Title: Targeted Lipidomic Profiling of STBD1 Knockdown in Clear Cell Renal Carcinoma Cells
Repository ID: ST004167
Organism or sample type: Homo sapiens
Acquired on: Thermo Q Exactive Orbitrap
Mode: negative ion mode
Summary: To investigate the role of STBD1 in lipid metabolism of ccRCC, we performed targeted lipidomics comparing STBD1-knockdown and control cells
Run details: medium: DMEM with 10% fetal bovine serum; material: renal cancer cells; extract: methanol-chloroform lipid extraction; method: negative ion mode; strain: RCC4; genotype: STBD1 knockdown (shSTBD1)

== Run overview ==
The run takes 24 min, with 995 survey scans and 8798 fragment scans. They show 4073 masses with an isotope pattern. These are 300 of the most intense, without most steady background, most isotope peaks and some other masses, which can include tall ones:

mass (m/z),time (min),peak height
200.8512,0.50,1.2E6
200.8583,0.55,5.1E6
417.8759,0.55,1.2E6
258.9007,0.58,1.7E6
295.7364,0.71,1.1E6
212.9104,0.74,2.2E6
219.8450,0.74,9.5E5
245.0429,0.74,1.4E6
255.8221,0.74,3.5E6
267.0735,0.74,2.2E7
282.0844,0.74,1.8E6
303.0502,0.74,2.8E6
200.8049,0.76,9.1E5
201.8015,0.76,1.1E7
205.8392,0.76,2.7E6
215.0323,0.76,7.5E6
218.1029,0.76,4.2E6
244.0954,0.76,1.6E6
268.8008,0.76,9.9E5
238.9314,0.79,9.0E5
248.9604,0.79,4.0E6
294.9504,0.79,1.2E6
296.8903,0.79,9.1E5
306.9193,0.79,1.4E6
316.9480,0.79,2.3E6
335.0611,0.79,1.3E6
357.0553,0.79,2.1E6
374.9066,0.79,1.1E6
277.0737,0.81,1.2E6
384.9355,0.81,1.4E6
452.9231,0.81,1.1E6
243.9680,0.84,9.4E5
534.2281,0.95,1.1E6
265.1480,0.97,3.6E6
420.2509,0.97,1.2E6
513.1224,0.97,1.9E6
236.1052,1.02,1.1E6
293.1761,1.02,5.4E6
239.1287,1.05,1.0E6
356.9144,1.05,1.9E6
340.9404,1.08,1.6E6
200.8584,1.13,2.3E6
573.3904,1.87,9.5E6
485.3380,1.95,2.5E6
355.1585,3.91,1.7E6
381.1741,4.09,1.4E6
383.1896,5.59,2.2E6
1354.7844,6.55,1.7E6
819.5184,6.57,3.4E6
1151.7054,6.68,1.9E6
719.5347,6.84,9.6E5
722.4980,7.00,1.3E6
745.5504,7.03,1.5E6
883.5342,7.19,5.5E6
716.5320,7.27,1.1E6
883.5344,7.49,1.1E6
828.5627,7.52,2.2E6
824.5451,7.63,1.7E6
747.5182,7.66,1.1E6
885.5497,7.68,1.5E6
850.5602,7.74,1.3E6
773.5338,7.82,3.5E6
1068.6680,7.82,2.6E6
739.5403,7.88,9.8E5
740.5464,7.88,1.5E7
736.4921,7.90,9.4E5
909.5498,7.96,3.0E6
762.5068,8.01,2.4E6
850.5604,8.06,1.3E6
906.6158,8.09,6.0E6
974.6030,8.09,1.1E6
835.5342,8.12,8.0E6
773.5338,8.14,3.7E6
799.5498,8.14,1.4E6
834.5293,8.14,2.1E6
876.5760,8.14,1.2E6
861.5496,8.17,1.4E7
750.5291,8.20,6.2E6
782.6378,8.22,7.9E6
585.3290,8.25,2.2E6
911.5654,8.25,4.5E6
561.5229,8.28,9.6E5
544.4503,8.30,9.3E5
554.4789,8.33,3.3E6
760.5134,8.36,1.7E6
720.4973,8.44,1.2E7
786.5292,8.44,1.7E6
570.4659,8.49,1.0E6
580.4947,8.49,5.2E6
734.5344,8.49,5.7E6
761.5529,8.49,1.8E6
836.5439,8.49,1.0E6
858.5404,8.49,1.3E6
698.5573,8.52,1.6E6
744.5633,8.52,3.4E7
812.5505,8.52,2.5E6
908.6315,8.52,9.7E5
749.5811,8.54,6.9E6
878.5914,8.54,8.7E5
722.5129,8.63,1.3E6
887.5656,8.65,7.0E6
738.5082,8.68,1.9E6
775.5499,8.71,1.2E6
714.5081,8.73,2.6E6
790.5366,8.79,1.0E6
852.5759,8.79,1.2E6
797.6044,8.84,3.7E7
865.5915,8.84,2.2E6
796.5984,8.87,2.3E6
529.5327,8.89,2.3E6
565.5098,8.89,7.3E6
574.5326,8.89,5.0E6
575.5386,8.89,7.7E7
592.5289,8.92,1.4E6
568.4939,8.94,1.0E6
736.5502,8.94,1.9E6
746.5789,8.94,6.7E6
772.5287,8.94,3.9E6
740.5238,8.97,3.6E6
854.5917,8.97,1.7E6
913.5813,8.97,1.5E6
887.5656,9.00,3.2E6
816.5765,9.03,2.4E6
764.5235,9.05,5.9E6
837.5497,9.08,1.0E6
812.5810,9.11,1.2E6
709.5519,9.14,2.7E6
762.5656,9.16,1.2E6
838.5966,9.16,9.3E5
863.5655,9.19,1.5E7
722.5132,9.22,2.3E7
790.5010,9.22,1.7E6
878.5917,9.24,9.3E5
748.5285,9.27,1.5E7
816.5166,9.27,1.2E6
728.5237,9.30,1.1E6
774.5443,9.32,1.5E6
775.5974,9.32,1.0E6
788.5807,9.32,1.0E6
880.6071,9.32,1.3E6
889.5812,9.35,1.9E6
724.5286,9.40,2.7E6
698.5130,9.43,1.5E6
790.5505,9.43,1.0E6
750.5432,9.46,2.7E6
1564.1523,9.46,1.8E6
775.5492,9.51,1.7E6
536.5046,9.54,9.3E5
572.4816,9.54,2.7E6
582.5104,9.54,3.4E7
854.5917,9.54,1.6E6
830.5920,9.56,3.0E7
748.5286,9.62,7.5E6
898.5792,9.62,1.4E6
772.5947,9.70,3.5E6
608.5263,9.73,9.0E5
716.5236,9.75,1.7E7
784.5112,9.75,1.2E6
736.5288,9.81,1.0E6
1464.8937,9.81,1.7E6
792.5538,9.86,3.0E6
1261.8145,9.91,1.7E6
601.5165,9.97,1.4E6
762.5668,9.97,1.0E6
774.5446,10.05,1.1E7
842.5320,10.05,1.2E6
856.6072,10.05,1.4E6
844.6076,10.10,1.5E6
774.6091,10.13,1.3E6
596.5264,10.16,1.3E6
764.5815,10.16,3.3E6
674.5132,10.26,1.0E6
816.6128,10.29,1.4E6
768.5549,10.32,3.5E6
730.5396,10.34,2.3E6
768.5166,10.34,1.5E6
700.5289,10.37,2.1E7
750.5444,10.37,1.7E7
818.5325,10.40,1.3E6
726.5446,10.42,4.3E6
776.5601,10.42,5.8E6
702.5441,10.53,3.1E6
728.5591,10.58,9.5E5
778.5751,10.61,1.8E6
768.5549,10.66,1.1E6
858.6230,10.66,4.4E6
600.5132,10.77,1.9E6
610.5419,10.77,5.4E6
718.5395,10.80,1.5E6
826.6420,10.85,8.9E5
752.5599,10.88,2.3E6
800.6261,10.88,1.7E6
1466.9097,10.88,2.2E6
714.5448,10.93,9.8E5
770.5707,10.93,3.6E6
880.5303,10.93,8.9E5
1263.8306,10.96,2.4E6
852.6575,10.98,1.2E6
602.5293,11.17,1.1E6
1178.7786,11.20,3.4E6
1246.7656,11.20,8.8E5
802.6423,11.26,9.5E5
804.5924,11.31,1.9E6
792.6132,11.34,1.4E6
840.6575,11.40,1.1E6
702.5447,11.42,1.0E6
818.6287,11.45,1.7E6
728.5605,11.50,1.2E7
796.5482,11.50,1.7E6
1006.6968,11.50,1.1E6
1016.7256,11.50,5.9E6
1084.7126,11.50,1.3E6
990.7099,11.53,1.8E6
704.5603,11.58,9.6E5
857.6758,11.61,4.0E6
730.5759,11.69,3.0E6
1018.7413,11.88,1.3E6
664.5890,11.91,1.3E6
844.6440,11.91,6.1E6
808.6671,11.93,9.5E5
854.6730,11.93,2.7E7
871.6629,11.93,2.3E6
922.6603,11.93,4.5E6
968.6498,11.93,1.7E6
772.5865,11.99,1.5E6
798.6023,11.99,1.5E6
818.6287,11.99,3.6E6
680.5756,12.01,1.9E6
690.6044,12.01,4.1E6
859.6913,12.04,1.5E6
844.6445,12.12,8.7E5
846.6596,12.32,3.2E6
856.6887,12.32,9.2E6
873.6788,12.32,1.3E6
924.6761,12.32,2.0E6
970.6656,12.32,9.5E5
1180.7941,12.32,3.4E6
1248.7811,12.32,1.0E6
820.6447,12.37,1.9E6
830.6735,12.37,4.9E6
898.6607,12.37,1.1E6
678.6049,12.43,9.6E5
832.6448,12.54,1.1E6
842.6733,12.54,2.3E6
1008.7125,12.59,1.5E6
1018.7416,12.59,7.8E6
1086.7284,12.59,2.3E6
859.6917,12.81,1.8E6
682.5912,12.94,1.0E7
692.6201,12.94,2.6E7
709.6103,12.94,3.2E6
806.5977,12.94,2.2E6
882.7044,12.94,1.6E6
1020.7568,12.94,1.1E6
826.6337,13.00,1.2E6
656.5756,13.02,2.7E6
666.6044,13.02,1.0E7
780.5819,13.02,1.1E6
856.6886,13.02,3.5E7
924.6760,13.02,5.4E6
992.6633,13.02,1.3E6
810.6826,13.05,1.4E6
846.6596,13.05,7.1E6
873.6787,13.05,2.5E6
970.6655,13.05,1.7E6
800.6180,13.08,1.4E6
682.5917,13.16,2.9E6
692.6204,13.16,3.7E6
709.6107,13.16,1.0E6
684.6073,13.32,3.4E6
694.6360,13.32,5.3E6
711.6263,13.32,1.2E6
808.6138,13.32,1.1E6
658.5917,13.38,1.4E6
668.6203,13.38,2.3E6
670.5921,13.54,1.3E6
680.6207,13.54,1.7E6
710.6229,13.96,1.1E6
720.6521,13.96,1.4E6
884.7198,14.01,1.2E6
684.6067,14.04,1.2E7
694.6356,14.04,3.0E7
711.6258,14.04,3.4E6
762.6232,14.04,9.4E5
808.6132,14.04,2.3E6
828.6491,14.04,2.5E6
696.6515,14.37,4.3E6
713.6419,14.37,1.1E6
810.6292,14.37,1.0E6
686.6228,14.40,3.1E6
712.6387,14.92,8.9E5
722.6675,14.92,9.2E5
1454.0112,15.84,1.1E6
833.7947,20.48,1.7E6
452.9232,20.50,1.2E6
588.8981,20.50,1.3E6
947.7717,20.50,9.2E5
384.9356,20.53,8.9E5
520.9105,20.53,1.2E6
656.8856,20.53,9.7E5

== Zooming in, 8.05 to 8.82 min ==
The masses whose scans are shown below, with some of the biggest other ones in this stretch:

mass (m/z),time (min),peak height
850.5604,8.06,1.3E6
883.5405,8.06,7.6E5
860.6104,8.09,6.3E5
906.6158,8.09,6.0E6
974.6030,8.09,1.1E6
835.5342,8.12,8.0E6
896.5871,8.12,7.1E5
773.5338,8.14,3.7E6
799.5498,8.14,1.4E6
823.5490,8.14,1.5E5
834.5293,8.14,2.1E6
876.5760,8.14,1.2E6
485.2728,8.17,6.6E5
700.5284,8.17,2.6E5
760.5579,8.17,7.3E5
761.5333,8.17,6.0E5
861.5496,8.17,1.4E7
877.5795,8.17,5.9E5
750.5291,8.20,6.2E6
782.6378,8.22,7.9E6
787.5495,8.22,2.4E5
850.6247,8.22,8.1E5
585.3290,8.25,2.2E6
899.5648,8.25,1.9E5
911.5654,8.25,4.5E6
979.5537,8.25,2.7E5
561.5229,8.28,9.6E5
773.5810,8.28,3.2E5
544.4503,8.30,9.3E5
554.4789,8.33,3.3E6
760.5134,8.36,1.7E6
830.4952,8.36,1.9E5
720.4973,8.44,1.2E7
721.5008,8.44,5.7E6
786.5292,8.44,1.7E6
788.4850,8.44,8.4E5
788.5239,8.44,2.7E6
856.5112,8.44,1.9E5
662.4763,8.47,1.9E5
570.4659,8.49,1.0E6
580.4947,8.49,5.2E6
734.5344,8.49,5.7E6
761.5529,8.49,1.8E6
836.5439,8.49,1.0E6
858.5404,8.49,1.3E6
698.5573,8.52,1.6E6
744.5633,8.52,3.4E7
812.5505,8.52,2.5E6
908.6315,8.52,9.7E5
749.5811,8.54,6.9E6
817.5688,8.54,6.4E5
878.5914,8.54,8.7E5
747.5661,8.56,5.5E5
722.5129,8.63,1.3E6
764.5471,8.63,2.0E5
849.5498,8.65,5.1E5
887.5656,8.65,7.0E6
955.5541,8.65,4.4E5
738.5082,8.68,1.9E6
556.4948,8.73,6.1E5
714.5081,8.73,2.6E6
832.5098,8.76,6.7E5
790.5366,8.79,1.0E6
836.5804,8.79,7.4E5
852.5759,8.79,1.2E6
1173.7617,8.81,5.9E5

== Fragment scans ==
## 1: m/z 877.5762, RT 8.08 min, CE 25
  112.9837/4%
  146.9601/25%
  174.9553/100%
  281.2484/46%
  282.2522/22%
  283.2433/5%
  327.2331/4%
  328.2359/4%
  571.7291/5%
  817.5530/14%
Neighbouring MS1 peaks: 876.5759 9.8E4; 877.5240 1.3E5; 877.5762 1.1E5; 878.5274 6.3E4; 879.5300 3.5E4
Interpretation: Ion formula probably C49H83NO10P-. The selected precursor is its M+1 isotope peak. The spectrum may be mixed.

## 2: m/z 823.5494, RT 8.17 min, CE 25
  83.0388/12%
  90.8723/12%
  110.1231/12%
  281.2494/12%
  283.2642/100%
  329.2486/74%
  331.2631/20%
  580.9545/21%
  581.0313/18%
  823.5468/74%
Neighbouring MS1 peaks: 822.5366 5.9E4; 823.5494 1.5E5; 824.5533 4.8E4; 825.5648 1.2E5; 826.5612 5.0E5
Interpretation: Ion formula probably C46H80O10P-.

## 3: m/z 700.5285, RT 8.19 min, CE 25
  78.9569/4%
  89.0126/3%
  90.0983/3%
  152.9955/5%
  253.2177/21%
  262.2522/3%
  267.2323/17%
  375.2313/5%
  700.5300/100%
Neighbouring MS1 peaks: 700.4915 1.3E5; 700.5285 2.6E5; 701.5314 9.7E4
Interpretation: Assigned ions: 375.2313 C19H36O5P-, 267.2323 C17H31O2-, 253.2177 C16H29O2-. Likely formula C39H76NO7P ([M-H]-, ion C39H75NO7P-). (p = 0.93) Likely class: Glycerophospholipids.

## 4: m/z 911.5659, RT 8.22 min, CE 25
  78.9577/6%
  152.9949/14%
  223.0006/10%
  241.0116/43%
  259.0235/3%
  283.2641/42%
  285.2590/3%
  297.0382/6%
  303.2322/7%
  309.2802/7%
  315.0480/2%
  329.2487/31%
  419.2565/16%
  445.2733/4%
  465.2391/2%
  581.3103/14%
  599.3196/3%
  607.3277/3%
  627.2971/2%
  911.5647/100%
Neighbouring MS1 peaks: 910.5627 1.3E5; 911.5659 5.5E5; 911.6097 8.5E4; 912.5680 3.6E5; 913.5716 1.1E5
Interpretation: Fragments: 419.2565 C21H40O6P-, 329.2487 C22H33O2-, 283.2641 C18H35O2-, 241.0116 C6H10O8P-. phosphatidylinositol; PI 18:0_22:5; C49H85O13P; [M-H]-. Chain lengths come from the fragments; sn-positions and double-bond positions are open.

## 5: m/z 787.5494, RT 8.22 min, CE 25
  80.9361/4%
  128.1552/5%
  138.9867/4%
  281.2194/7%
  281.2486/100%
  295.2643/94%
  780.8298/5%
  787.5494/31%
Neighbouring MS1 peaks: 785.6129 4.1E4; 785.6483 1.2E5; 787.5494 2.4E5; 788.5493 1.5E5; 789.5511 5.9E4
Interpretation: Fragment formulas: 295.2643 C19H35O2-, 281.2486 C18H33O2-. Ion formula probably C43H80O10P-. (p = 0.72)

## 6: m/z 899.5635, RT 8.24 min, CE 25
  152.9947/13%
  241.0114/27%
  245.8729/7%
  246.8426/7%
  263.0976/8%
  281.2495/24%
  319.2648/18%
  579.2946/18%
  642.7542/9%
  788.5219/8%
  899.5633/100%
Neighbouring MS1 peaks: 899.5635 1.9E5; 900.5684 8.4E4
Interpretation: Peaks explained: 579.2946 C27H48O11P-, 319.2648 C21H35O2-, 241.0114 C6H10O8P-, 152.9947 C3H6O5P-. Level 3: PI 18:1_21:3 | C48H85O13P | [M-H]-. Chain lengths come from the fragments; sn-positions and double-bond positions are open.

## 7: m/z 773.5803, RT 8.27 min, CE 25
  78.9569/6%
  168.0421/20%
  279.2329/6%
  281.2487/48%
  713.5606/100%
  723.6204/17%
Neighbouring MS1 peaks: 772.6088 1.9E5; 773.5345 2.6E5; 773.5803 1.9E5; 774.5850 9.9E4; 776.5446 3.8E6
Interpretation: Fragment formulas: 713.5606 C40H78N2O6P-, 281.2487 C18H33O2-. Likely formula C41H81N2O6P ([M+HCOO]-, ion C42H82N2O8P-). (p = 0.98) Likely class: Sphingolipids.

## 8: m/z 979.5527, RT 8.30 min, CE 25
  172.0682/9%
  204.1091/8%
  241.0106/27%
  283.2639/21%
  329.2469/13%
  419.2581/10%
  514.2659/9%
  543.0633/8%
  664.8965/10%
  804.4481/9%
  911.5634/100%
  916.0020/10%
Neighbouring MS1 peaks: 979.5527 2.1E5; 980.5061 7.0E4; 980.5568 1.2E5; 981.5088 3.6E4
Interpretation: Elutes with scan 4, and together they fit one molecule, C49H85O13P, as [M-H]- there and [M-H+HCOONa]- here. [M-H+HCOONa]- of PI 40:5, C49H85O13P. This ion alone may not settle the call. (p = 0.93)

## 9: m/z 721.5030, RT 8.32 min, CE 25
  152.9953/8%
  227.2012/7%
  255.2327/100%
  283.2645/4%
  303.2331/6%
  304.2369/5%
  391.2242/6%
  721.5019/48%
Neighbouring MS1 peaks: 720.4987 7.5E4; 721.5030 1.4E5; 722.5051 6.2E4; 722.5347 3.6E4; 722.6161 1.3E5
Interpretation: Fragments: 255.2327 C16H31O2-, 227.2012 C14H27O2-, 152.9953 C3H6O5P-. phosphatidylglycerol (or its isomer BMP); PG 16:0_16:0; C38H75O10P; [M-H]-. Branching and the place of the chain on the backbone are not determined.

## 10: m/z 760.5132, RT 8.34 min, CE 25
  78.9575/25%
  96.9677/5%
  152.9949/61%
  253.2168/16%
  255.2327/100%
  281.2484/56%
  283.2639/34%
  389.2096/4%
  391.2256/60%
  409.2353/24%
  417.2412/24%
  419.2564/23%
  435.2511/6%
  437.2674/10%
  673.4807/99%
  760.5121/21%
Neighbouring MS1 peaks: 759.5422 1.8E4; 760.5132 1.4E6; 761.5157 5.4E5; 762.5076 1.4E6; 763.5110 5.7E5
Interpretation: phosphatidylserine; PS 16:0_18:1; C40H76NO10P; [M-H]-.

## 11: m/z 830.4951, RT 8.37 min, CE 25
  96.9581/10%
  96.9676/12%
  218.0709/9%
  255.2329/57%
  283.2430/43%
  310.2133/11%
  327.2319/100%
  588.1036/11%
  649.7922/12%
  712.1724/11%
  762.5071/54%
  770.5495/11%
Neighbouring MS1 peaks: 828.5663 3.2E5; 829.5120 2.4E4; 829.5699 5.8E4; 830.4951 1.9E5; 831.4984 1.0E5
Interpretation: Ion formula probably C44H74NNaO10P-. This ion alone may not settle the call. (p = 0.51)

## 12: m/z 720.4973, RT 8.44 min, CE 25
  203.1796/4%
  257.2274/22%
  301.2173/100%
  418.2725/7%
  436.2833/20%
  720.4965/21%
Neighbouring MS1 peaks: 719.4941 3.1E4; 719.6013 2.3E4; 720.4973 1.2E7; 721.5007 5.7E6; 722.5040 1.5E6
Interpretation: Peaks explained: 436.2833 C21H43NO6P-, 418.2725 C21H41NO5P-, 301.2173 C20H29O2-, 257.2274 C19H29-. Composition C41H71NO7P-; not identified further. (p = 1.00)

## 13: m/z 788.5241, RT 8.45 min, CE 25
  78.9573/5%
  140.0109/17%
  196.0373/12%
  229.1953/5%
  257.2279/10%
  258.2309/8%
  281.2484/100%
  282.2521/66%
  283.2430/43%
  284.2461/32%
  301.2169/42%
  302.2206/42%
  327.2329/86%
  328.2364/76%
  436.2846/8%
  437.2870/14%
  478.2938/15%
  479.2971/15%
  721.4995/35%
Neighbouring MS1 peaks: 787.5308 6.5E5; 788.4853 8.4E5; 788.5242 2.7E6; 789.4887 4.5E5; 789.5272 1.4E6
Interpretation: Fragments are those of a phosphatidylethanolamine. Mass fits PE 18:1_22:6, C45H76NO8P, as [M-H]-.

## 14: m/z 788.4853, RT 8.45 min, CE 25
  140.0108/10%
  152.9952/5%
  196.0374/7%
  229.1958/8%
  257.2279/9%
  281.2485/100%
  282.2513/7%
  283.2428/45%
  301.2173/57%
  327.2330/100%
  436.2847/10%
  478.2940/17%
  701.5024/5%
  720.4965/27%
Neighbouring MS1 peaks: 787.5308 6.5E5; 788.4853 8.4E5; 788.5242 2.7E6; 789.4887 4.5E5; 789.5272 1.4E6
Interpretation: [M-H+HCOONa]- of PE O-36:6, C41H72NO7P. This ion alone may not settle the call. (p = 0.91)

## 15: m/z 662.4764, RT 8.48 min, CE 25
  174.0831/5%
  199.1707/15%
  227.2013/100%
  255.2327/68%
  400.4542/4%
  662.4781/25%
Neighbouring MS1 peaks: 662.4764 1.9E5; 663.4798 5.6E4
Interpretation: [M-H]- of C35H70NO8P; a weak lead is CCCCCCCCCCCCCCC(=O)OCC(COP(=O)(O)OCCCN)OC(=O)CCCCCCCCCCCCC or something close to it. (p = 0.51)

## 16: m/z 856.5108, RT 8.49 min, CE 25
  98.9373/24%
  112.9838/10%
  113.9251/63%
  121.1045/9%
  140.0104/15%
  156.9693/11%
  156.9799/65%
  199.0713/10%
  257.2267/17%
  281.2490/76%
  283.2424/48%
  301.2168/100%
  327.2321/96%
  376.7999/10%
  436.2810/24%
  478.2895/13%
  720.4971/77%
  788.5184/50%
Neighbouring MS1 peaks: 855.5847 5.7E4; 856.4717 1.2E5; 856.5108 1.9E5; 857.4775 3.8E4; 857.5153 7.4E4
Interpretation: Elutes with scan 13, and the two masses fit one molecule, C45H76NO8P, as [M-H]- there and [M-H+HCOONa]- here. Without that clue: [M+Na-2H]- of PS 40:6, C46H78NO10P. This ion alone may not settle the call. (p = 0.92)

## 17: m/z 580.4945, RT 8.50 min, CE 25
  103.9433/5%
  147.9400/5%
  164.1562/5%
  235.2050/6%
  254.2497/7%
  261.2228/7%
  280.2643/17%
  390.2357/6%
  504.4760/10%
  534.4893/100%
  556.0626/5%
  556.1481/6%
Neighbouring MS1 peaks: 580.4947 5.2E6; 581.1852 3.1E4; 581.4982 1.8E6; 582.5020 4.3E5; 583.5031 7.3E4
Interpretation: Composition C35H66NO5-; not identified further. (p = 1.00) Likely class: Fatty Acyls.

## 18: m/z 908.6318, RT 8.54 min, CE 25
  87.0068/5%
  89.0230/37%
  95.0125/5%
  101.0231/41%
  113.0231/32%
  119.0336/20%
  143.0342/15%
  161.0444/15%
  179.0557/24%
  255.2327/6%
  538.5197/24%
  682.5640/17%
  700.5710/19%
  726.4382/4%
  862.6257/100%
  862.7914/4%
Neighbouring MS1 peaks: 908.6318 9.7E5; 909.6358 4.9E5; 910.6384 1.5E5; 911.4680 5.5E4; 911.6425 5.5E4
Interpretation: Composition C47H90NO15-; not identified further. (p = 0.98)

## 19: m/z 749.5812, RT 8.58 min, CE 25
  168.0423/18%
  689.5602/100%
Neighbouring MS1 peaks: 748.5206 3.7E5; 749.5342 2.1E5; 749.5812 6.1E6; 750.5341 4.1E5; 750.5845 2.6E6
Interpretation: SM 34:0;O2, C39H81N2O6P, [M+HCOO]-; sphingomyelin by its class-specific fragments. Only the total of carbons and double bonds is known.

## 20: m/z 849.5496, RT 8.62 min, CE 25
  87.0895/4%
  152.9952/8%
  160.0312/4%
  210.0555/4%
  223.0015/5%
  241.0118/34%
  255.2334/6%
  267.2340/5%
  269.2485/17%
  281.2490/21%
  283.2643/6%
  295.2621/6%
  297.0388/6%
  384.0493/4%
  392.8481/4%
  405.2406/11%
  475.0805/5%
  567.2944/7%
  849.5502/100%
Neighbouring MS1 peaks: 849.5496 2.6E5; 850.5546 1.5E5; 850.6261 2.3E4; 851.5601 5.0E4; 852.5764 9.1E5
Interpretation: Fragment formulas: 567.2944 C26H48O11P-, 405.2406 C20H38O6P-, 281.2490 C18H33O2-, 269.2485 C17H33O2-, 241.0118 C6H10O8P-, 152.9952 C3H6O5P-. phosphatidylinositol; PI 17:0_18:1; C44H83O13P; [M-H]-. Chain lengths come from the fragments; sn-positions and double-bond positions are open.

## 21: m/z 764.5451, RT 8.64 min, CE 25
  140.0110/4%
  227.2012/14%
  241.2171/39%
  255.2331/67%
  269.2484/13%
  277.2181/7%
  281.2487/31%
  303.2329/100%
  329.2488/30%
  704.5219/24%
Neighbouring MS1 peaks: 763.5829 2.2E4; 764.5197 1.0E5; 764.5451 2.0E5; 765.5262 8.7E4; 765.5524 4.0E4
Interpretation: Assigned product ions: 303.2329 C20H31O2-, 255.2331 C16H31O2-. Fragments are those of a phosphatidylcholine. Mass fits PC 31:0, C39H78NO8P, as [M+HCOO]-.

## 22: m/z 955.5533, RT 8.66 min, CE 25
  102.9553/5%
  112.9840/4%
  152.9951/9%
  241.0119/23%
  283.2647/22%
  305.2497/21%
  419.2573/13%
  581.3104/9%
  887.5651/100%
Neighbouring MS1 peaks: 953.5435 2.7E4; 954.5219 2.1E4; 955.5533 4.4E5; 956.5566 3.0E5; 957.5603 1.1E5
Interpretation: [M-H+HCOONa]- of PI 38:3, C47H85O13P. This ion alone may not settle the call. (p = 0.91)

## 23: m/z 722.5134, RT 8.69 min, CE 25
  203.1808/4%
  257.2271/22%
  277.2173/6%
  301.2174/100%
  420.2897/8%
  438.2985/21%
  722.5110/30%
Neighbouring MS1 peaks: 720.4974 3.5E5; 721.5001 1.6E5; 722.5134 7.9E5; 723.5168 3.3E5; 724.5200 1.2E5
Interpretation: Likely formula C41H74NO7P ([M-H]-, ion C41H73NO7P-). (p = 0.99) Likely class: Glycerophospholipids.

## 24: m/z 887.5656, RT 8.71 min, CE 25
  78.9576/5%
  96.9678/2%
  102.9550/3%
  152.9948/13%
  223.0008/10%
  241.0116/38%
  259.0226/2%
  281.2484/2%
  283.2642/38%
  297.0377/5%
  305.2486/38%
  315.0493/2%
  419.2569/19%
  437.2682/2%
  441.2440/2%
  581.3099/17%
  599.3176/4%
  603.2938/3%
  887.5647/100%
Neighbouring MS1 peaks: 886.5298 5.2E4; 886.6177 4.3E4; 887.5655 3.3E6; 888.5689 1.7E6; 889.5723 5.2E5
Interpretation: Comes out with scan 22, and the two masses fit one molecule, C47H85O13P, as [M-H+HCOONa]- there and [M-H]- here. [M-H]- of PI 18:0_20:3, C47H85O13P (rule-based lipid annotation). Chain lengths come from the fragments; sn-positions and double-bond positions are open.

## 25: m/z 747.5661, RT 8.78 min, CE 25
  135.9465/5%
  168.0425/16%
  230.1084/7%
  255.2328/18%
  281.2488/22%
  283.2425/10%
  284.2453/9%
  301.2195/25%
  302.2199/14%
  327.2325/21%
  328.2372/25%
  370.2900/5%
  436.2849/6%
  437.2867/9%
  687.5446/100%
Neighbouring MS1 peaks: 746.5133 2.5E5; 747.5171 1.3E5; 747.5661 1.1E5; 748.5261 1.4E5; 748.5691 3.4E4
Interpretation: Ion formula probably C40H80N2O8P-. (p = 0.73) The spectrum may be mixed.

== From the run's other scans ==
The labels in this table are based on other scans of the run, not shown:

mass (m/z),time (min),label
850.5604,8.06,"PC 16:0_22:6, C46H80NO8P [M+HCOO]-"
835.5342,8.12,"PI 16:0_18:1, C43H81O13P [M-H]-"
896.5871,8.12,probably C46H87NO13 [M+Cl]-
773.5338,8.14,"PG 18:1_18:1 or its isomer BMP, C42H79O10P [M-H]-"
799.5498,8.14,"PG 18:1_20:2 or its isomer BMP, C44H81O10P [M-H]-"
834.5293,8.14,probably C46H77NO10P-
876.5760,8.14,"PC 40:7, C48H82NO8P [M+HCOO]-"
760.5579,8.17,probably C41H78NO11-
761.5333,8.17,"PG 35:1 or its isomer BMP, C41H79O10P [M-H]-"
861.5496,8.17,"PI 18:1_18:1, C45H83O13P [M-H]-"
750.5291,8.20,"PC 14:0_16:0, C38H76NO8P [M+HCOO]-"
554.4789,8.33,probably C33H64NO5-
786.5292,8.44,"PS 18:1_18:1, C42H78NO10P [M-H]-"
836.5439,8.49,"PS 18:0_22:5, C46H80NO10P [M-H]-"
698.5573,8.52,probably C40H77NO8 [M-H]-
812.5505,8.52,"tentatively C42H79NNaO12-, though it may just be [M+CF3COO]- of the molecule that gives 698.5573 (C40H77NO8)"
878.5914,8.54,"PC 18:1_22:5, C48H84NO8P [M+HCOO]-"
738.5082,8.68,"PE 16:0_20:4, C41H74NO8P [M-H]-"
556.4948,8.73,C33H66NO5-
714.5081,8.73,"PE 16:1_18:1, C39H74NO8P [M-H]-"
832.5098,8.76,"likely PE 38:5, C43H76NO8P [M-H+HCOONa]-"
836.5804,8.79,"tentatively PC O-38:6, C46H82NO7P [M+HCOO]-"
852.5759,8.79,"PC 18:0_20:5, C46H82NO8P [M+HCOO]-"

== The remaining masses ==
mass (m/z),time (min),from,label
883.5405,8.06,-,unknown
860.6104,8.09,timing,probably [M-H]- of the molecule that gives 896.5871 (C46H87NO13)
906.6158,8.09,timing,probably [M+HCOO]- of the molecule that gives 896.5871 (C46H87NO13)
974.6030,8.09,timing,probably [M+CF3COO]- of the molecule that gives 896.5871 (C46H87NO13)
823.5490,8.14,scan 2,tentatively C46H80O10P-
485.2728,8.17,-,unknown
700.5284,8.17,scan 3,probably C39H76NO7P [M-H]-
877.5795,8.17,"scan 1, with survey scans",probably an isotope peak of 876.5760
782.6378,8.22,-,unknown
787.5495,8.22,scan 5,tentatively C43H80O10P-
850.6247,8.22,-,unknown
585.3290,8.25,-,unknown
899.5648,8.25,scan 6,"PI 18:1_21:3, C48H85O13P [M-H]-"
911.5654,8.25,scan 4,"PI 18:0_22:5, C49H85O13P [M-H]-"
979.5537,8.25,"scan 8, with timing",probably [M-H+HCOONa]- of the molecule that gives 911.5654 (PI 18:0_22:5)
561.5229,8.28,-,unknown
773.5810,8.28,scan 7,probably C41H81N2O6P [M+HCOO]-
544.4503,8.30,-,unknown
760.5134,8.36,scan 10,"PS 16:0_18:1, C40H76NO10P [M-H]-"
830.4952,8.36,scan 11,tentatively C44H74NNaO10P-
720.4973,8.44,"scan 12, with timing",probably [M-H]- of the molecule that gives 788.4850 (likely PE O-36:6)
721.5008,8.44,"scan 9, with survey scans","probably an isotope peak of 720.4973, and not the ion that its scan alone suggests"
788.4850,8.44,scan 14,"likely PE O-36:6, C41H72NO7P [M-H+HCOONa]-"
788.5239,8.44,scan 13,"PE 18:1_22:6, C45H76NO8P [M-H]-"
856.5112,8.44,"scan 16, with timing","likely PS 40:6, C46H78NO10P [M+Na-2H]-, though it may just be [M-H+HCOONa]- of the molecule that gives 788.5239 (PE 18:1_22:6)"
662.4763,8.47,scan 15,"tentatively CCCCCCCCCCCCCCC(=O)OCC(COP(=O)(O)OCCCN)OC(=O)CCCCCCCCCCCCC or an isomer, C35H70NO8P [M-H]-"
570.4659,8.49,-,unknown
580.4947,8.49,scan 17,C35H66NO5-
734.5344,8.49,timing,probably [M+Cl]- of the molecule that gives 698.5573 (C40H77NO8)
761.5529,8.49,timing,probably [M+NO3]- of the molecule that gives 698.5573 (C40H77NO8)
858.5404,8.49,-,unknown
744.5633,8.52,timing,probably [M+HCOO]- of the molecule that gives 698.5573 (C40H77NO8)
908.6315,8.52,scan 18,C47H90NO15-
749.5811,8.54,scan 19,"SM 34:0;O2, C39H81N2O6P [M+HCOO]-"
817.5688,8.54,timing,probably [M+HCOO+HCOONa]- of the molecule that gives 749.5811 (SM 34:0;O2)
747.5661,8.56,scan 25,tentatively C40H80N2O8P- (the spectrum may be mixed)
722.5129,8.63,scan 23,probably C41H74NO7P [M-H]-
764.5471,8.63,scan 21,"PC 31:0, C39H78NO8P [M+HCOO]-"
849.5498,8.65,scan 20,"PI 17:0_18:1, C44H83O13P [M-H]-"
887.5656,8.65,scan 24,"PI 18:0_20:3, C47H85O13P [M-H]-"
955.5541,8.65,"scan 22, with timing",probably [M-H+HCOONa]- of the molecule that gives 887.5656 (PI 18:0_20:3)
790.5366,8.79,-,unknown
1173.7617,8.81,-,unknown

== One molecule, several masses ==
- At 8.12 min, 4 masses probably come from one molecule, C46H87NO13: 896.5871 [M+Cl]-, 860.6104 [M-H]-, 906.6158 [M+HCOO]- and 974.6030 [M+CF3COO]-.
- At 8.25 min, 2 masses probably come from one molecule, PI 18:0_22:5 (C49H85O13P): 911.5654 [M-H]- and 979.5537 [M-H+HCOONa]-.
- At 8.44 min, 2 masses probably come from one molecule, likely PE O-36:6 (C41H72NO7P): 788.4850 [M-H+HCOONa]- and 720.4973 [M-H]-.
- At 8.52 min, 4 masses probably come from one molecule, C40H77NO8: 698.5573 [M-H]-, 744.5633 [M+HCOO]-, 734.5344 [M+Cl]- and 761.5529 [M+NO3]-.
- At 8.54 min, 2 masses probably come from one molecule, SM 34:0;O2 (C39H81N2O6P): 749.5811 [M+HCOO]- and 817.5688 [M+HCOO+HCOONa]-.
- At 8.65 min, 2 masses probably come from one molecule, PI 18:0_20:3 (C47H85O13P): 887.5656 [M-H]- and 955.5541 [M-H+HCOONa]-.